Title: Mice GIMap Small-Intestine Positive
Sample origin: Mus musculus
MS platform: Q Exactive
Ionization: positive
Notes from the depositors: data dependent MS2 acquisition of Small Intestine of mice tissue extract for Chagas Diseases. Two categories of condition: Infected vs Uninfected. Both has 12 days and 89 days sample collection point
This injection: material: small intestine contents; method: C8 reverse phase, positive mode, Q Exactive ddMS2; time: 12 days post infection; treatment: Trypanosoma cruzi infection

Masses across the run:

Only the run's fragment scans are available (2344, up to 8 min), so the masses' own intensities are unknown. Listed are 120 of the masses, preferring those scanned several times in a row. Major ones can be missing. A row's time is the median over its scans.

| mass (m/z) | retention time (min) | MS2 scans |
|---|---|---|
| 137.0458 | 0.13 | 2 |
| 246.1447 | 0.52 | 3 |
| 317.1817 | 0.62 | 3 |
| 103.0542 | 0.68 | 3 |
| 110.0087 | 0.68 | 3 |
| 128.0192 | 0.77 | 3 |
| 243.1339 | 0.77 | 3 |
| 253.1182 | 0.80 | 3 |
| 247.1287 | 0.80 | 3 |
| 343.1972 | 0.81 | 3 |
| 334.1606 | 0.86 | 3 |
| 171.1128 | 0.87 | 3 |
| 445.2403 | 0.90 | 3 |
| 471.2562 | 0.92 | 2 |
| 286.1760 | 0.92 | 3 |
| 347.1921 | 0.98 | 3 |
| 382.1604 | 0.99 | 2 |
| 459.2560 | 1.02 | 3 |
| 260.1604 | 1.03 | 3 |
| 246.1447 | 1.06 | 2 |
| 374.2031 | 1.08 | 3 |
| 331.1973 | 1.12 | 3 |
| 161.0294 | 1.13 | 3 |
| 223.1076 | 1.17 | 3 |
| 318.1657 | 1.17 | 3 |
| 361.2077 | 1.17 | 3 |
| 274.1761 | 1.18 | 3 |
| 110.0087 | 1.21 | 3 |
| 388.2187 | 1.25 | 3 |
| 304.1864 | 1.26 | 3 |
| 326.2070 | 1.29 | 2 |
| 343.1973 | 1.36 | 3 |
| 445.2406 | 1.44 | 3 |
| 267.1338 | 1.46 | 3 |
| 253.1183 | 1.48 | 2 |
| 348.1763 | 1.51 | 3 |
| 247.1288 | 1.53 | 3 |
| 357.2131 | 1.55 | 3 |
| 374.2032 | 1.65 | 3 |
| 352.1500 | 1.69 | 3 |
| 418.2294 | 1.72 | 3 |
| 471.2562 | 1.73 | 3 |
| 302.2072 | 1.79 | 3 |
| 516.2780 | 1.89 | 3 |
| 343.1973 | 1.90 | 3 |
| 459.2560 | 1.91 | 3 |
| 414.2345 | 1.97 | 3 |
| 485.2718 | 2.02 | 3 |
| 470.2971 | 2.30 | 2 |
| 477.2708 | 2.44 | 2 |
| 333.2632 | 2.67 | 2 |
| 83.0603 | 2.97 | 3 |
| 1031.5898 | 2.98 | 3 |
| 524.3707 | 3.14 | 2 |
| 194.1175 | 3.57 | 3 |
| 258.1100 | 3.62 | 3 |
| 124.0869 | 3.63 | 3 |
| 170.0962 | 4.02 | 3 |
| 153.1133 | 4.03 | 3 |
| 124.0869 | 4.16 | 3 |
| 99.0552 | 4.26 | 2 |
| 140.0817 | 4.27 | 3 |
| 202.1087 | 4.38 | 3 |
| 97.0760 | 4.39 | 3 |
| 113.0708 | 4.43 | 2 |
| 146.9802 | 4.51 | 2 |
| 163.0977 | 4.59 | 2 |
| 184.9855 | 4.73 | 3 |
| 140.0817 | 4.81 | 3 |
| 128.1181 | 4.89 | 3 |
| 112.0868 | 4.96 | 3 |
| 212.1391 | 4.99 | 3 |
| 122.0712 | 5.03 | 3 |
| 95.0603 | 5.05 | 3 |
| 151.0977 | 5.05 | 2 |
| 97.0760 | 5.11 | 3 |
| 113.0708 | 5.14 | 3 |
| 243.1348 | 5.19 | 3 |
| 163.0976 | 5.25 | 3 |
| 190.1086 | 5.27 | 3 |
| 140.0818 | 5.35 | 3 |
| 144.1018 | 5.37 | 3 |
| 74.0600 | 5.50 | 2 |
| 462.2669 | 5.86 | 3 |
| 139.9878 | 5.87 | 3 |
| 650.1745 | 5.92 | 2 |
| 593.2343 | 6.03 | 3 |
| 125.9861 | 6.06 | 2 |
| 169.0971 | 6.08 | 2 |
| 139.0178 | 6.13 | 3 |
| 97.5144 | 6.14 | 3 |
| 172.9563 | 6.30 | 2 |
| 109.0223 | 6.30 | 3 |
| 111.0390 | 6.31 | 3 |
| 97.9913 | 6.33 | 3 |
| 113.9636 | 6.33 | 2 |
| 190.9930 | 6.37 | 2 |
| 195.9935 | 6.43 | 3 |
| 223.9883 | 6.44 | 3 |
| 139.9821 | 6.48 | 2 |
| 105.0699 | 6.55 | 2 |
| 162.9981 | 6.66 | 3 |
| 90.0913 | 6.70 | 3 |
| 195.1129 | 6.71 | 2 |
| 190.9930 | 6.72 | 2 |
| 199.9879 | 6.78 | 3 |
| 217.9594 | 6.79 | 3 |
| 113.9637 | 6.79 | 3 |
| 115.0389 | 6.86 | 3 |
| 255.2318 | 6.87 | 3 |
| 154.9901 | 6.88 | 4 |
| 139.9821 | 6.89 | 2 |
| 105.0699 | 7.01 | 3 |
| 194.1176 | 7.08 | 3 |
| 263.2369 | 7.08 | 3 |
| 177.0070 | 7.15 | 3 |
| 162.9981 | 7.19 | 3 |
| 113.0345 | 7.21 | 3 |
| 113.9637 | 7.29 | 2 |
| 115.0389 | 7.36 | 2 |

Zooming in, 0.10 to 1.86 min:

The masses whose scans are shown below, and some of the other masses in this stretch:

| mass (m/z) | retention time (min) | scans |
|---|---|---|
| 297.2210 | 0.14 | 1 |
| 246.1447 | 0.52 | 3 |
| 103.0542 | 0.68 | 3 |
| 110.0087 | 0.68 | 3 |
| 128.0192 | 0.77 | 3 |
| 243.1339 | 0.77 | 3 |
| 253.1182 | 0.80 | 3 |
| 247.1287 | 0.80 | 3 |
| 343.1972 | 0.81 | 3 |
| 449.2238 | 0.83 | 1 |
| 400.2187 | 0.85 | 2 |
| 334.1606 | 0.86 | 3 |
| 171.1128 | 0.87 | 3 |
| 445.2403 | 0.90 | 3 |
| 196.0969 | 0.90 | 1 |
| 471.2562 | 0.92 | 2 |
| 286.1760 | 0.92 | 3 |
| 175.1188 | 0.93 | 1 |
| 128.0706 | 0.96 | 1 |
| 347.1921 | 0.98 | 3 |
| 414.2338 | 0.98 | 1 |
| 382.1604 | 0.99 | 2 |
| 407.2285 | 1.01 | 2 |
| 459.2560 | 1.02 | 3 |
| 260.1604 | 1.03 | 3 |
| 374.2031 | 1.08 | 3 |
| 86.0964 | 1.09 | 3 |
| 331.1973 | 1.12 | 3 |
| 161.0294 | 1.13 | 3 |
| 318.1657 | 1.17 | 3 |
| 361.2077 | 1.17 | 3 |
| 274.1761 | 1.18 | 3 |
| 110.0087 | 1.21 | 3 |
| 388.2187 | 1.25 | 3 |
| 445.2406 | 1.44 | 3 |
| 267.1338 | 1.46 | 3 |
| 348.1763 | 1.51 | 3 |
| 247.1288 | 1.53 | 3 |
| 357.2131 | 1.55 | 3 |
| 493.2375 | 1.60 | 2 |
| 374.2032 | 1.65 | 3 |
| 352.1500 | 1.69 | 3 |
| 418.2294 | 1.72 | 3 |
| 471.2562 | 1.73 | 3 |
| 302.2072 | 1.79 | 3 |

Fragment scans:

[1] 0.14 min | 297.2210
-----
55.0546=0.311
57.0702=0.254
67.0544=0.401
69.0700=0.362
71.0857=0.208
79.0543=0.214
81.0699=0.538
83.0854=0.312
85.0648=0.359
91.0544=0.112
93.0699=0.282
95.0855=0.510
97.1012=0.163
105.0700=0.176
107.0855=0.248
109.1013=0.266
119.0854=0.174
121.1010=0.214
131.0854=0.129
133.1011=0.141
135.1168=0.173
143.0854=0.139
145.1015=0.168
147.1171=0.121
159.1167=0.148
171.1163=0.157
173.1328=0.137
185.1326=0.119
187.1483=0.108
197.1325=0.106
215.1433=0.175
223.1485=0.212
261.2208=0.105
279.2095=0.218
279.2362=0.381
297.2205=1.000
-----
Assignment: Formula only (level 4): ion C21H29O+; adduct uncertain.
Annotated peaks:
  297.2205 = C21H29O+ (precursor)
  223.1485 = C17H19+
  215.1433 = C15H19O+
  197.1325 = C15H17+
  187.1483 = C14H19+
  185.1326 = C14H17+
  173.1328 = C13H17+
  171.1163 = C13H15+
  159.1167 = C12H15+
  147.1171 = C11H15+
  145.1015 = C11H13+
  143.0854 = C11H11+
  135.1168 = C10H15+
  133.1011 = C10H13+
  131.0854 = C10H11+
  121.1010 = C9H13+
  119.0854 = C9H11+
  109.1013 = C8H13+
  107.0855 = C8H11+
  105.0700 = C8H9+
  97.1012 = C7H13+
  95.0855 = C7H11+
  93.0699 = C7H9+
  91.0544 = C7H7+
  85.0648 = C5H9O+
  83.0854 = C6H11+
  81.0699 = C6H9+
  79.0543 = C6H7+
  71.0857 = C5H11+
  69.0700 = C5H9+
  67.0544 = C5H7+
  57.0702 = C4H9+
  55.0546 = C4H7+

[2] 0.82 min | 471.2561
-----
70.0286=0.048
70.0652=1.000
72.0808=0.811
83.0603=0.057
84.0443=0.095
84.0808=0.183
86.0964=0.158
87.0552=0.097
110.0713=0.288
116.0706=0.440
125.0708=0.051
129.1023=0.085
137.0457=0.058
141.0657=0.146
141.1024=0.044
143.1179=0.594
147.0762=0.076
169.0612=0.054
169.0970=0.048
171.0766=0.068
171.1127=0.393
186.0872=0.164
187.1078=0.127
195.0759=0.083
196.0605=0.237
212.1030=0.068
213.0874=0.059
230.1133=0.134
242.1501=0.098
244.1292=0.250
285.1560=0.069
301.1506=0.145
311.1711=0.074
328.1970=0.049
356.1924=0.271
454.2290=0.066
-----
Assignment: C20H35N6O7+; most likely C20H34N6O7 as [M+H]+. No structure assigned. Estimated probability 1.00. Likely class: Polypeptides.
Annotated peaks:
  454.2290 = C20H32N5O7+
  356.1924 = C15H26N5O5+
  328.1970 = C14H26N5O4+
  311.1711 = C14H23N4O4+
  301.1506 = C12H21N4O5+
  285.1560 = C12H21N4O4+
  244.1292 = C10H18N3O4+
  242.1501 = C11H20N3O3+
  230.1133 = C9H16N3O4+
  212.1030 = C9H14N3O3+
  196.0605 = C9H10NO4+
  195.0759 = C9H11N2O3+
  187.1078 = C8H15N2O3+
  186.0872 = C7H12N3O3+
  171.1127 = C8H15N2O2+
  171.0766 = C7H11N2O3+
  169.0970 = C8H13N2O2+
  169.0612 = C7H9N2O3+
  147.0762 = C5H11N2O3+
  143.1179 = C7H15N2O+
  141.1024 = C7H13N2O+
  141.0657 = C6H9N2O2+
  137.0457 = C5H5N4O+
  129.1023 = C6H13N2O+
  125.0708 = C6H9N2O+
  116.0706 = C5H10NO2+
  110.0713 = C5H8N3+
  87.0552 = C3H7N2O+
  86.0964 = C5H12N+
  84.0808 = C5H10N+
  84.0443 = C4H6NO+
  83.0603 = C4H7N2+
  72.0808 = C4H10N+
  70.0652 = C4H8N+
  70.0286 = C3H4NO+

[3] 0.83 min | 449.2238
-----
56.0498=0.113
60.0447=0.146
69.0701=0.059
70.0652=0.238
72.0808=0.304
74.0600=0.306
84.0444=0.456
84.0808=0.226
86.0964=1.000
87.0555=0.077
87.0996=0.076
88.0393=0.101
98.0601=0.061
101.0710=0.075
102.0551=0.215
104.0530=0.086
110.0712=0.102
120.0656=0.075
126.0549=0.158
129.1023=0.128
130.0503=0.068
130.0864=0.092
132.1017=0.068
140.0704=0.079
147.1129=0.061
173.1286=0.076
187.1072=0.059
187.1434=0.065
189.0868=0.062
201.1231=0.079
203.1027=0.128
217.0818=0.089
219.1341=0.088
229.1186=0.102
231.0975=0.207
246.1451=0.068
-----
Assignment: C18H33N4O9+; most likely C18H32N4O9 as [M+H]+. No structure assigned. Estimated probability 0.97.
Annotated peaks:
  246.1451 = C10H20N3O4+
  231.0975 = C9H15N2O5+
  229.1186 = C10H17N2O4+
  219.1341 = C9H19N2O4+
  217.0818 = C8H13N2O5+
  203.1027 = C8H15N2O4+
  201.1231 = C9H17N2O3+
  189.0868 = C7H13N2O4+
  187.1434 = C9H19N2O2+
  187.1072 = C8H15N2O3+
  173.1286 = C8H17N2O2+
  147.1129 = C6H15N2O2+
  140.0704 = C7H10NO2+
  132.1017 = C6H14NO2+
  130.0864 = C6H12NO2+
  130.0503 = C5H8NO3+
  129.1023 = C6H13N2O+
  126.0549 = C6H8NO2+
  120.0656 = C4H10NO3+
  110.0712 = C5H8N3+
  102.0551 = C4H8NO2+
  101.0710 = C4H9N2O+
  98.0601 = C5H8NO+
  88.0393 = C3H6NO2+
  87.0555 = C3H7N2O+
  86.0964 = C5H12N+
  84.0808 = C5H10N+
  84.0444 = C4H6NO+
  74.0600 = C3H8NO+
  72.0808 = C4H10N+
  70.0652 = C4H8N+
  69.0701 = C5H9+
  60.0447 = C2H6NO+
  56.0498 = C3H6N+

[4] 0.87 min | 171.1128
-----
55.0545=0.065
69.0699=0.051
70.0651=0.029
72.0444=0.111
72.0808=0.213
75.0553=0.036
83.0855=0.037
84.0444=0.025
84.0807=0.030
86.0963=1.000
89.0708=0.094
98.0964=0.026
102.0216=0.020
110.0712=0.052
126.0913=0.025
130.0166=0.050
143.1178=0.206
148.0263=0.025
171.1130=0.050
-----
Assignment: The ion is C8H15N2O2+. Estimated probability 1.00.
Annotated peaks:
  171.1130 = C8H15N2O2+ (precursor)
  143.1178 = C7H15N2O+
  89.0708 = C3H9N2O+
  86.0963 = C5H12N+
  72.0808 = C4H10N+
  72.0444 = C3H6NO+
  69.0699 = C5H9+
  55.0545 = C4H7+

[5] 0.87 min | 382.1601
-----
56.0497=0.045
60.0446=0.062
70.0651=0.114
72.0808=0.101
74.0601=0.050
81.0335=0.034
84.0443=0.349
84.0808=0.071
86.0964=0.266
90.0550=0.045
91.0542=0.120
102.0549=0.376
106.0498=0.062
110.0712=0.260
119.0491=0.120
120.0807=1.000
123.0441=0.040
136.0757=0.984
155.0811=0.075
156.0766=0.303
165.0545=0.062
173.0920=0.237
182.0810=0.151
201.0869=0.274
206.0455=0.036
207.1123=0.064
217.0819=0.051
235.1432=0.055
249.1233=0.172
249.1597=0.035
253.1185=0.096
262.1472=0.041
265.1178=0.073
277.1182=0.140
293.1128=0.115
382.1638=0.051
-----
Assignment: C17H24N3O7+; most likely C17H23N3O7 as [M+H]+. No structure assigned. Estimated probability 0.98.
Annotated peaks:
  382.1638 = C17H24N3O7+ (precursor)
  293.1128 = C14H17N2O5+
  277.1182 = C14H17N2O4+
  265.1178 = C13H17N2O4+
  253.1185 = C12H17N2O4+
  249.1233 = C13H17N2O3+
  235.1432 = C13H19N2O2+
  217.0819 = C8H13N2O5+
  207.1123 = C11H15N2O2+
  201.0869 = C8H13N2O4+
  182.0810 = C9H12NO3+
  173.0920 = C7H13N2O3+
  165.0545 = C9H9O3+
  156.0766 = C6H10N3O2+
  155.0811 = C7H11N2O2+
  136.0757 = C8H10NO+
  120.0807 = C8H10N+
  119.0491 = C8H7O+
  110.0712 = C5H8N3+
  106.0498 = C3H8NO3+
  102.0549 = C4H8NO2+
  91.0542 = C7H7+
  90.0550 = C3H8NO2+
  86.0964 = C5H12N+
  84.0808 = C5H10N+
  84.0443 = C4H6NO+
  74.0601 = C3H8NO+
  72.0808 = C4H10N+
  70.0651 = C4H8N+
  60.0446 = C2H6NO+
  56.0497 = C3H6N+
Possible structures for C17H23N3O7 [M+H]+ (probability):
  Glu-Ala-Tyr, CC(NC(=O)C(N)CCC(=O)O)C(=O)NC(Cc1ccc(O)cc1)C(=O)O: 0.49
  Ala-Glu-Tyr, CC(N)C(=O)NC(CCC(=O)O)C(=O)NC(Cc1ccc(O)cc1)C(=O)O: 0.09
  other: 0.42

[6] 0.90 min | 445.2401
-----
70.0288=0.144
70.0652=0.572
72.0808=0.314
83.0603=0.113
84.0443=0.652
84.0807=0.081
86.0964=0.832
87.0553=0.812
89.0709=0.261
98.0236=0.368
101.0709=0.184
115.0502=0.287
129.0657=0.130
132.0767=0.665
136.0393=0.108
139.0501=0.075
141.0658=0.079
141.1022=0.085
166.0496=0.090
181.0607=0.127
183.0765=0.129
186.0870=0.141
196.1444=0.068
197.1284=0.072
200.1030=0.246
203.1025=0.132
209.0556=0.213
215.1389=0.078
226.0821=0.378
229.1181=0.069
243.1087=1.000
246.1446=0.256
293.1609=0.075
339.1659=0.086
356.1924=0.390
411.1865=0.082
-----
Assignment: C18H33N6O7+; most likely C18H32N6O7 as [M+H]+. No structure assigned. Estimated probability 0.99. Likely class: Polypeptides.
Annotated peaks:
  356.1924 = C15H26N5O5+
  339.1659 = C15H23N4O5+
  293.1609 = C14H21N4O3+
  246.1446 = C10H20N3O4+
  243.1087 = C9H15N4O4+
  229.1181 = C10H17N2O4+
  226.0821 = C9H12N3O4+
  215.1389 = C10H19N2O3+
  209.0556 = C9H9N2O4+
  203.1025 = C8H15N2O4+
  200.1030 = C8H14N3O3+
  197.1284 = C10H17N2O2+
  196.1444 = C10H18N3O+
  186.0870 = C7H12N3O3+
  183.0765 = C8H11N2O3+
  181.0607 = C8H9N2O3+
  166.0496 = C8H8NO3+
  141.1022 = C7H13N2O+
  141.0658 = C6H9N2O2+
  139.0501 = C6H7N2O2+
  136.0393 = C7H6NO2+
  132.0767 = C4H10N3O2+
  129.0657 = C5H9N2O2+
  115.0502 = C4H7N2O2+
  101.0709 = C4H9N2O+
  98.0236 = C4H4NO2+
  89.0709 = C3H9N2O+
  87.0553 = C3H7N2O+
  86.0964 = C5H12N+
  84.0807 = C5H10N+
  84.0443 = C4H6NO+
  83.0603 = C4H7N2+
  72.0808 = C4H10N+
  70.0652 = C4H8N+
  70.0288 = C3H4NO+

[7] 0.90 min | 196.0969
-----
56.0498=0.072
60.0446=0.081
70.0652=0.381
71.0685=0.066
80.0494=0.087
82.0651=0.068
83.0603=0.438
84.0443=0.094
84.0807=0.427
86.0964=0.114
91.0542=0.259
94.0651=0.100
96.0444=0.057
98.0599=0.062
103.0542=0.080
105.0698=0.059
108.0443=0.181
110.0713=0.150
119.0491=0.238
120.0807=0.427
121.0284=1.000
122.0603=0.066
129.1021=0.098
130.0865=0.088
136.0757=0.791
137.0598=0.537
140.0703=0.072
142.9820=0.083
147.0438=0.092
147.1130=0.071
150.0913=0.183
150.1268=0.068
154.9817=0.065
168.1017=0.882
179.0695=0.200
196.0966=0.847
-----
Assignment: C10H14NO3+; most likely C10H13NO3 as [M+H]+. No structure assigned. Estimated probability 0.71.
Annotated peaks:
  196.0966 = C10H14NO3+ (precursor)
  179.0695 = C10H11O3+
  168.1017 = C9H14NO2+
  150.0913 = C9H12NO+
  147.0438 = C9H7O2+
  140.0703 = C7H10NO2+
  137.0598 = C8H9O2+
  136.0757 = C8H10NO+
  130.0865 = C6H12NO2+
  122.0603 = C7H8NO+
  121.0284 = C7H5O2+
  120.0807 = C8H10N+
  119.0491 = C8H7O+
  108.0443 = C6H6NO+
  105.0698 = C8H9+
  103.0542 = C8H7+
  98.0599 = C5H8NO+
  96.0444 = C5H6NO+
  94.0651 = C6H8N+
  91.0542 = C7H7+
  84.0807 = C5H10N+
  84.0443 = C4H6NO+
  82.0651 = C5H8N+
  80.0494 = C5H6N+
  70.0652 = C4H8N+
  60.0446 = C2H6NO+
  56.0498 = C3H6N+

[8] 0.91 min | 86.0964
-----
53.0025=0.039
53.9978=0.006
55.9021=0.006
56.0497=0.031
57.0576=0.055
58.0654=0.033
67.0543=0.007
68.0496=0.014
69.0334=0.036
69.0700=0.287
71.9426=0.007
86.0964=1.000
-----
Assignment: The ion is C5H12N+. May be an in-source fragment. Estimated probability 1.00.
Annotated peaks:
  86.0964 = C5H12N+ (precursor)
  69.0700 = C5H9+
  58.0654 = C3H8N+
  56.0497 = C3H6N+

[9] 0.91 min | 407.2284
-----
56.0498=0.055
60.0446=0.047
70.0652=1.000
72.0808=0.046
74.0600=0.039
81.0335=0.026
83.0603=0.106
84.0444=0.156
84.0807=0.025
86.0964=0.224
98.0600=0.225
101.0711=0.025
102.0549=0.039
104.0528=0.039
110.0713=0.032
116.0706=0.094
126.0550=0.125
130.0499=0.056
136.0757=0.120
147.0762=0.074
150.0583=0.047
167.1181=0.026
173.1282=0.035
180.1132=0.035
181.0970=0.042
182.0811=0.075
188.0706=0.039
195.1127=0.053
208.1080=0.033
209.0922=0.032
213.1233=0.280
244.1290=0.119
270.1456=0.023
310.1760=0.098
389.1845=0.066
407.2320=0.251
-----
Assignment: C20H31N4O5+; most likely C20H30N4O5 as [M+H]+. No structure assigned. Estimated probability 0.90.
Annotated peaks:
  407.2320 = C20H31N4O5+ (precursor)
  310.1760 = C15H24N3O4+
  244.1290 = C10H18N3O4+
  213.1233 = C10H17N2O3+
  195.1127 = C10H15N2O2+
  182.0811 = C9H12NO3+
  181.0970 = C9H13N2O2+
  147.0762 = C5H11N2O3+
  136.0757 = C8H10NO+
  130.0499 = C5H8NO3+
  126.0550 = C6H8NO2+
  116.0706 = C5H10NO2+
  98.0600 = C5H8NO+
  86.0964 = C5H12N+
  84.0444 = C4H6NO+
  83.0603 = C4H7N2+
  72.0808 = C4H10N+
  70.0652 = C4H8N+
  60.0446 = C2H6NO+
  56.0498 = C3H6N+
Possible structures for C20H30N4O5 [M+H]+ (probability):
  O=C(O)C1CCCN1C(=O)C1CCCN1C(=O)C1CCCN1C(=O)C1CCCN1 (in silico): 0.22
  O=C(OC(=O)C1CCCN1C(=O)C1CCCN1)C1CCCN1C(=O)C1CCCN1: 0.03
  other: 0.75

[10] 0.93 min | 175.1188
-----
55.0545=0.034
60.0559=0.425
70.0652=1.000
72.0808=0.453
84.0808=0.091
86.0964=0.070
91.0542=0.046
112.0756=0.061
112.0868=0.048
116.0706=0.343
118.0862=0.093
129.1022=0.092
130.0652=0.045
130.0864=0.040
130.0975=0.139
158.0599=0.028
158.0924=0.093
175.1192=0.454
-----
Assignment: C6H15N4O2+; most likely C6H14N4O2 as [M+H]+. No structure assigned. Estimated probability 0.88. Likely class: Carboxylic acids and derivatives.
Annotated peaks:
  175.1192 = C6H15N4O2+ (precursor)
  158.0924 = C6H12N3O2+
  130.0975 = C5H12N3O+
  118.0862 = C5H12NO2+
  116.0706 = C5H10NO2+
  112.0868 = C5H10N3+
  86.0964 = C5H12N+
  84.0808 = C5H10N+
  72.0808 = C4H10N+
  70.0652 = C4H8N+
Possible structures for C6H14N4O2 [M+H]+ (probability):
  Arginine, NC(N)=NCCCC(N)C(=O)O: 0.43
  other: 0.57

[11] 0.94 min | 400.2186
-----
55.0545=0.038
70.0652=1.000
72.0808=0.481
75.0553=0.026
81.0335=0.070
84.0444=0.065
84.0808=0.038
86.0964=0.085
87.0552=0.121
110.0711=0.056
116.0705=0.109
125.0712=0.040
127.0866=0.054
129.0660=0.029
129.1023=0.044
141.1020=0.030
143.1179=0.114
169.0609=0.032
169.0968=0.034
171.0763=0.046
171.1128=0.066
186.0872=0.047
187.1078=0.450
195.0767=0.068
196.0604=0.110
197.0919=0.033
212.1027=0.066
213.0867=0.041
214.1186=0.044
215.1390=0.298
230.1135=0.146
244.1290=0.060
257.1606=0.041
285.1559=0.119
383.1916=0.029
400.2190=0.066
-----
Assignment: C17H30N5O6+; most likely C17H29N5O6 as [M+H]+. No structure assigned. Estimated probability 0.98.
Annotated peaks:
  400.2190 = C17H30N5O6+ (precursor)
  285.1559 = C12H21N4O4+
  257.1606 = C11H21N4O3+
  244.1290 = C10H18N3O4+
  230.1135 = C9H16N3O4+
  215.1390 = C10H19N2O3+
  214.1186 = C9H16N3O3+
  213.0867 = C9H13N2O4+
  212.1027 = C9H14N3O3+
  196.0604 = C9H10NO4+
  195.0767 = C9H11N2O3+
  187.1078 = C8H15N2O3+
  186.0872 = C7H12N3O3+
  171.1128 = C8H15N2O2+
  171.0763 = C7H11N2O3+
  143.1179 = C7H15N2O+
  129.1023 = C6H13N2O+
  127.0866 = C6H11N2O+
  125.0712 = C6H9N2O+
  116.0705 = C5H10NO2+
  110.0711 = C5H8N3+
  87.0552 = C3H7N2O+
  86.0964 = C5H12N+
  84.0444 = C4H6NO+
  81.0335 = C5H5O+
  72.0808 = C4H10N+
  70.0652 = C4H8N+

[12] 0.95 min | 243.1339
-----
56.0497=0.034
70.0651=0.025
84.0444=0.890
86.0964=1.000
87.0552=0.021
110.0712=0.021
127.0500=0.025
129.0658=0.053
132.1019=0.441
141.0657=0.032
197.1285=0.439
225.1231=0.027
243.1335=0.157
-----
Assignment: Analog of Pyroglutamylvaline (CC(C)C(NC(=O)C1CCC(=O)N1)C(=O)O); mass difference +14.0157, +CH2. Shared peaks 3, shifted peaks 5. Ion C11H19N2O4+, neutral C11H18N2O4. Likely change: one more CH2 (methylated form or homolog). Treat the relationship as a lead only.
Annotated peaks:
  243.1335 = C11H19N2O4+ (precursor)
  225.1231 = C11H17N2O3+
  197.1285 = C10H17N2O2+
  132.1019 = C6H14NO2+
  129.0658 = C5H9N2O2+
  86.0964 = C5H12N+
  84.0444 = C4H6NO+
  70.0651 = C4H8N+
  56.0497 = C3H6N+

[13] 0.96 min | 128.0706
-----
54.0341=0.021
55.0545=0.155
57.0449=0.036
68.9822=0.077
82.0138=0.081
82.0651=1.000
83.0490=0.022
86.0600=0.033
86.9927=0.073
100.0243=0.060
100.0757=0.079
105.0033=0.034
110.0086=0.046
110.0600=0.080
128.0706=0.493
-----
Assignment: C6H10NO2+; most likely C6H9NO2 as [M+H]+. No structure assigned. Estimated probability 0.85.
Annotated peaks:
  128.0706 = C6H10NO2+ (precursor)
  110.0600 = C6H8NO+
  100.0757 = C5H10NO+
  82.0651 = C5H8N+
  55.0545 = C4H7+
Possible structures for C6H9NO2 [M+H]+ (probability):
  2,3,4,5-tetrahydropyridine-2-carboxylic acid, O=C(O)C1CCCC=N1: 0.15
  other: 0.85

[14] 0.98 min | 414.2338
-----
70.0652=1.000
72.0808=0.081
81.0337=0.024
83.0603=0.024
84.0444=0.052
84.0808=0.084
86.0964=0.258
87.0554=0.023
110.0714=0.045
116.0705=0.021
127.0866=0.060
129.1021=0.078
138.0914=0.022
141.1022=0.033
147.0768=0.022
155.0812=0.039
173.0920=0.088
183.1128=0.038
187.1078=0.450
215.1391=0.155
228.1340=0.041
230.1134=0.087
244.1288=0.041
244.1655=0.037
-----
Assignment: C18H32N5O6+; most likely C18H31N5O6 as [M+H]+. No structure assigned. Estimated probability 0.95. Likely class: Polypeptides.
Annotated peaks:
  244.1288 = C10H18N3O4+
  230.1134 = C9H16N3O4+
  228.1340 = C10H18N3O3+
  215.1391 = C10H19N2O3+
  187.1078 = C8H15N2O3+
  173.0920 = C7H13N2O3+
  129.1021 = C6H13N2O+
  127.0866 = C6H11N2O+
  110.0714 = C5H8N3+
  86.0964 = C5H12N+
  84.0808 = C5H10N+
  84.0444 = C4H6NO+
  72.0808 = C4H10N+
  70.0652 = C4H8N+
Possible structures for C18H31N5O6 [M+H]+ (probability):
  CC(C)CC(N)C(=O)NC(CC(N)=O)C(=O)N1CCCC1C(=O)NC(C)C(=O)O (in silico): 0.11
  CCC(C)C(N)C(=O)NC(CC(N)=O)C(=O)N1CCCC1C(=O)NC(C)C(=O)O (in silico): 0.05
  other: 0.84

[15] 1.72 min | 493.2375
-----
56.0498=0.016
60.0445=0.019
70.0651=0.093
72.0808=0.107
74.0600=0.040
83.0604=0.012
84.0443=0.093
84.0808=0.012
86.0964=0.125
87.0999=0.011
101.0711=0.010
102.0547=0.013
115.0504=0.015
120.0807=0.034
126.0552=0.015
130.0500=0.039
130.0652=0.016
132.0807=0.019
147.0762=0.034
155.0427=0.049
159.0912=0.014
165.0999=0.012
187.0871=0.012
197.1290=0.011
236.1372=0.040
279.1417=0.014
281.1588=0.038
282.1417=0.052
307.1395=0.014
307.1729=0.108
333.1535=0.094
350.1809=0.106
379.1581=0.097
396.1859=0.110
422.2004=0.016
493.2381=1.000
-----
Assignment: C20H34N6NaO7+; most likely C20H34N6O7 as [M+Na]+. No structure assigned. This scan alone may not settle the call. Estimated probability 0.88.
Annotated peaks:
  493.2381 = C20H34N6NaO7+ (precursor)
  422.2004 = C17H29N5NaO6+
  396.1859 = C15H27N5NaO6+
  379.1581 = C15H24N4NaO6+
  333.1535 = C14H22N4NaO4+
  307.1729 = C10H23N6O5+
  307.1395 = C14H19N4O4+
  279.1417 = C8H19N6O5+
  236.1372 = C10H19N3NaO2+
  197.1290 = C10H17N2O2+
  187.0871 = C11H11N2O+
  165.0999 = C7H14N2NaO+
  159.0912 = C10H11N2+
  155.0427 = C4H8N2NaO3+
  147.0762 = C5H11N2O3+
  132.0807 = C9H10N+
  130.0652 = C9H8N+
  130.0500 = C5H8NO3+
  126.0552 = C6H8NO2+
  120.0807 = C8H10N+
  115.0504 = C4H7N2O2+
  102.0547 = C4H8NO2+
  101.0711 = C4H9N2O+
  86.0964 = C5H12N+
  84.0808 = C5H10N+
  84.0443 = C4H6NO+
  83.0604 = C4H7N2+
  74.0600 = C3H8NO+
  72.0808 = C4H10N+
  70.0651 = C4H8N+
  60.0445 = C2H6NO+
  56.0498 = C3H6N+

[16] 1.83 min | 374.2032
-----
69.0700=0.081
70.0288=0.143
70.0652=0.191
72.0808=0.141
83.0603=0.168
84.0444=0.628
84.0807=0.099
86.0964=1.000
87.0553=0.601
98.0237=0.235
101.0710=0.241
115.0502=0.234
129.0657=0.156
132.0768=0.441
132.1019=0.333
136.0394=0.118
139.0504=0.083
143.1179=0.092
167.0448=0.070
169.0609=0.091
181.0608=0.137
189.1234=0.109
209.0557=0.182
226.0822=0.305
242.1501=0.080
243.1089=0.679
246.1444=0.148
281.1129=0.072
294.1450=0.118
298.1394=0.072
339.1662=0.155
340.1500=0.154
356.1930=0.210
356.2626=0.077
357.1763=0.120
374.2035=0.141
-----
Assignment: [M+H]+ of C15H27N5O6; a weak lead is Asn-Gln-Ile, CCC(C)C(NC(=O)C(CCC(N)=O)NC(=O)C(N)CC(N)=O)C(=O)O or something close to it. Estimated probability 0.51. Likely class: Polypeptides.
Annotated peaks:
  374.2035 = C15H28N5O6+ (precursor)
  357.1763 = C15H25N4O6+
  356.1930 = C15H26N5O5+
  339.1662 = C15H23N4O5+
  298.1394 = C13H20N3O5+
  294.1450 = C14H20N3O4+
  281.1129 = C13H17N2O5+
  246.1444 = C10H20N3O4+
  243.1089 = C9H15N4O4+
  242.1501 = C11H20N3O3+
  226.0822 = C9H12N3O4+
  189.1234 = C8H17N2O3+
  181.0608 = C8H9N2O3+
  169.0609 = C7H9N2O3+
  167.0448 = C7H7N2O3+
  143.1179 = C7H15N2O+
  139.0504 = C6H7N2O2+
  136.0394 = C7H6NO2+
  132.1019 = C6H14NO2+
  132.0768 = C4H10N3O2+
  129.0657 = C5H9N2O2+
  115.0502 = C4H7N2O2+
  101.0710 = C4H9N2O+
  98.0237 = C4H4NO2+
  87.0553 = C3H7N2O+
  86.0964 = C5H12N+
  84.0807 = C5H10N+
  84.0444 = C4H6NO+
  83.0603 = C4H7N2+
  72.0808 = C4H10N+
  70.0652 = C4H8N+
  70.0288 = C3H4NO+
  69.0700 = C5H9+
Possible structures for C15H27N5O6 [M+H]+ (probability):
  Asn-Gln-Ile, CCC(C)C(NC(=O)C(CCC(N)=O)NC(=O)C(N)CC(N)=O)C(=O)O: 0.20
  Asn-Gln-Leu, CC(C)CC(NC(=O)C(CCC(N)=O)NC(=O)C(N)CC(N)=O)C(=O)O: 0.11
  other: 0.69

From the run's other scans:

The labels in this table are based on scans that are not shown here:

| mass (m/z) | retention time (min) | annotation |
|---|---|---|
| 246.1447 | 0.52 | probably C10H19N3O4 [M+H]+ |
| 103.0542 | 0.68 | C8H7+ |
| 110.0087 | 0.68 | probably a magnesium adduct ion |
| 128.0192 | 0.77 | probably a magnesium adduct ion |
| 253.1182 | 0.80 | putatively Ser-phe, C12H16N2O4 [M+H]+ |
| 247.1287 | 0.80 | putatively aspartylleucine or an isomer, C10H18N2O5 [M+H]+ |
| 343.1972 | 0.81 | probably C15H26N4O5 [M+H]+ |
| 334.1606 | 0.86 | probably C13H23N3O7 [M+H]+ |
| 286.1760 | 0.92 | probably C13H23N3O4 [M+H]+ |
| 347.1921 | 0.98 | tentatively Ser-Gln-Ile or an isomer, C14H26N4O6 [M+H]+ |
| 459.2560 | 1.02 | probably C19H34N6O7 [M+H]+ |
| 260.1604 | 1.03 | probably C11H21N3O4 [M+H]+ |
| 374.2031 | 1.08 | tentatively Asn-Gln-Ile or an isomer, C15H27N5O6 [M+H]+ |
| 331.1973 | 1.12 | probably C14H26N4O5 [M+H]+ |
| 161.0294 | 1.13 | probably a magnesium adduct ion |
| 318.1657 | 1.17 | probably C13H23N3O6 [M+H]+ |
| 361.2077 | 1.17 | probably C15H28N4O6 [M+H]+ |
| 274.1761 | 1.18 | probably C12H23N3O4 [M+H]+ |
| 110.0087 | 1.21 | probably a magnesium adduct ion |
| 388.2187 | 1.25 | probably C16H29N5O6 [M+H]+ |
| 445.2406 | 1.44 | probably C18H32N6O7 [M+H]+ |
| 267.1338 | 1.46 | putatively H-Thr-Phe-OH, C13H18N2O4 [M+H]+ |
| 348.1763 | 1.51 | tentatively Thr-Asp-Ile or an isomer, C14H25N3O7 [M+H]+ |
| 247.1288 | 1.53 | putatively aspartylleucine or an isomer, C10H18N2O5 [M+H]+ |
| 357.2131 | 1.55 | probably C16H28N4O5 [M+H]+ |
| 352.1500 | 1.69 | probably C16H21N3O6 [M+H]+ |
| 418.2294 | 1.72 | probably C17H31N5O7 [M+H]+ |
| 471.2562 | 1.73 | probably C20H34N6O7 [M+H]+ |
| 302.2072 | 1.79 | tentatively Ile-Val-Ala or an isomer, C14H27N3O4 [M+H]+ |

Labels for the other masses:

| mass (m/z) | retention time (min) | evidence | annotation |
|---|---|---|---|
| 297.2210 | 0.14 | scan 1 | C21H29O+ |
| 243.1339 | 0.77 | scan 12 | C11H19N2O4+ |
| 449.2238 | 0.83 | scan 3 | probably C18H32N4O9 [M+H]+ |
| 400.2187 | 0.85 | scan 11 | probably C17H29N5O6 [M+H]+ |
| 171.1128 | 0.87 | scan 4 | C8H15N2O2+ |
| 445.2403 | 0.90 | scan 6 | probably C18H32N6O7 [M+H]+ |
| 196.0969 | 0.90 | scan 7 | probably C10H13NO3 [M+H]+ |
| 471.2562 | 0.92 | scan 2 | probably C20H34N6O7 [M+H]+ |
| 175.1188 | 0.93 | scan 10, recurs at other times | probably C6H14N4O2 [M+H]+ (perhaps background, or a peak's tail) |
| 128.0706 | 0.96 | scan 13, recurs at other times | probably C6H9NO2 [M+H]+ (perhaps background, or a peak's tail) |
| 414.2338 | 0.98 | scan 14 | probably C18H31N5O6 [M+H]+ |
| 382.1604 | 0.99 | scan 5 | probably C17H23N3O7 [M+H]+ |
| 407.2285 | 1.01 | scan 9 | probably C20H30N4O5 [M+H]+ |
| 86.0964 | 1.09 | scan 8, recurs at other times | C5H12N+ (perhaps background, or a peak's tail) |
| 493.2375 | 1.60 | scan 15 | probably C20H34N6O7 [M+Na]+ |
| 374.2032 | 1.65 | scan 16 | tentatively Asn-Gln-Ile or an isomer, C15H27N5O6 [M+H]+ |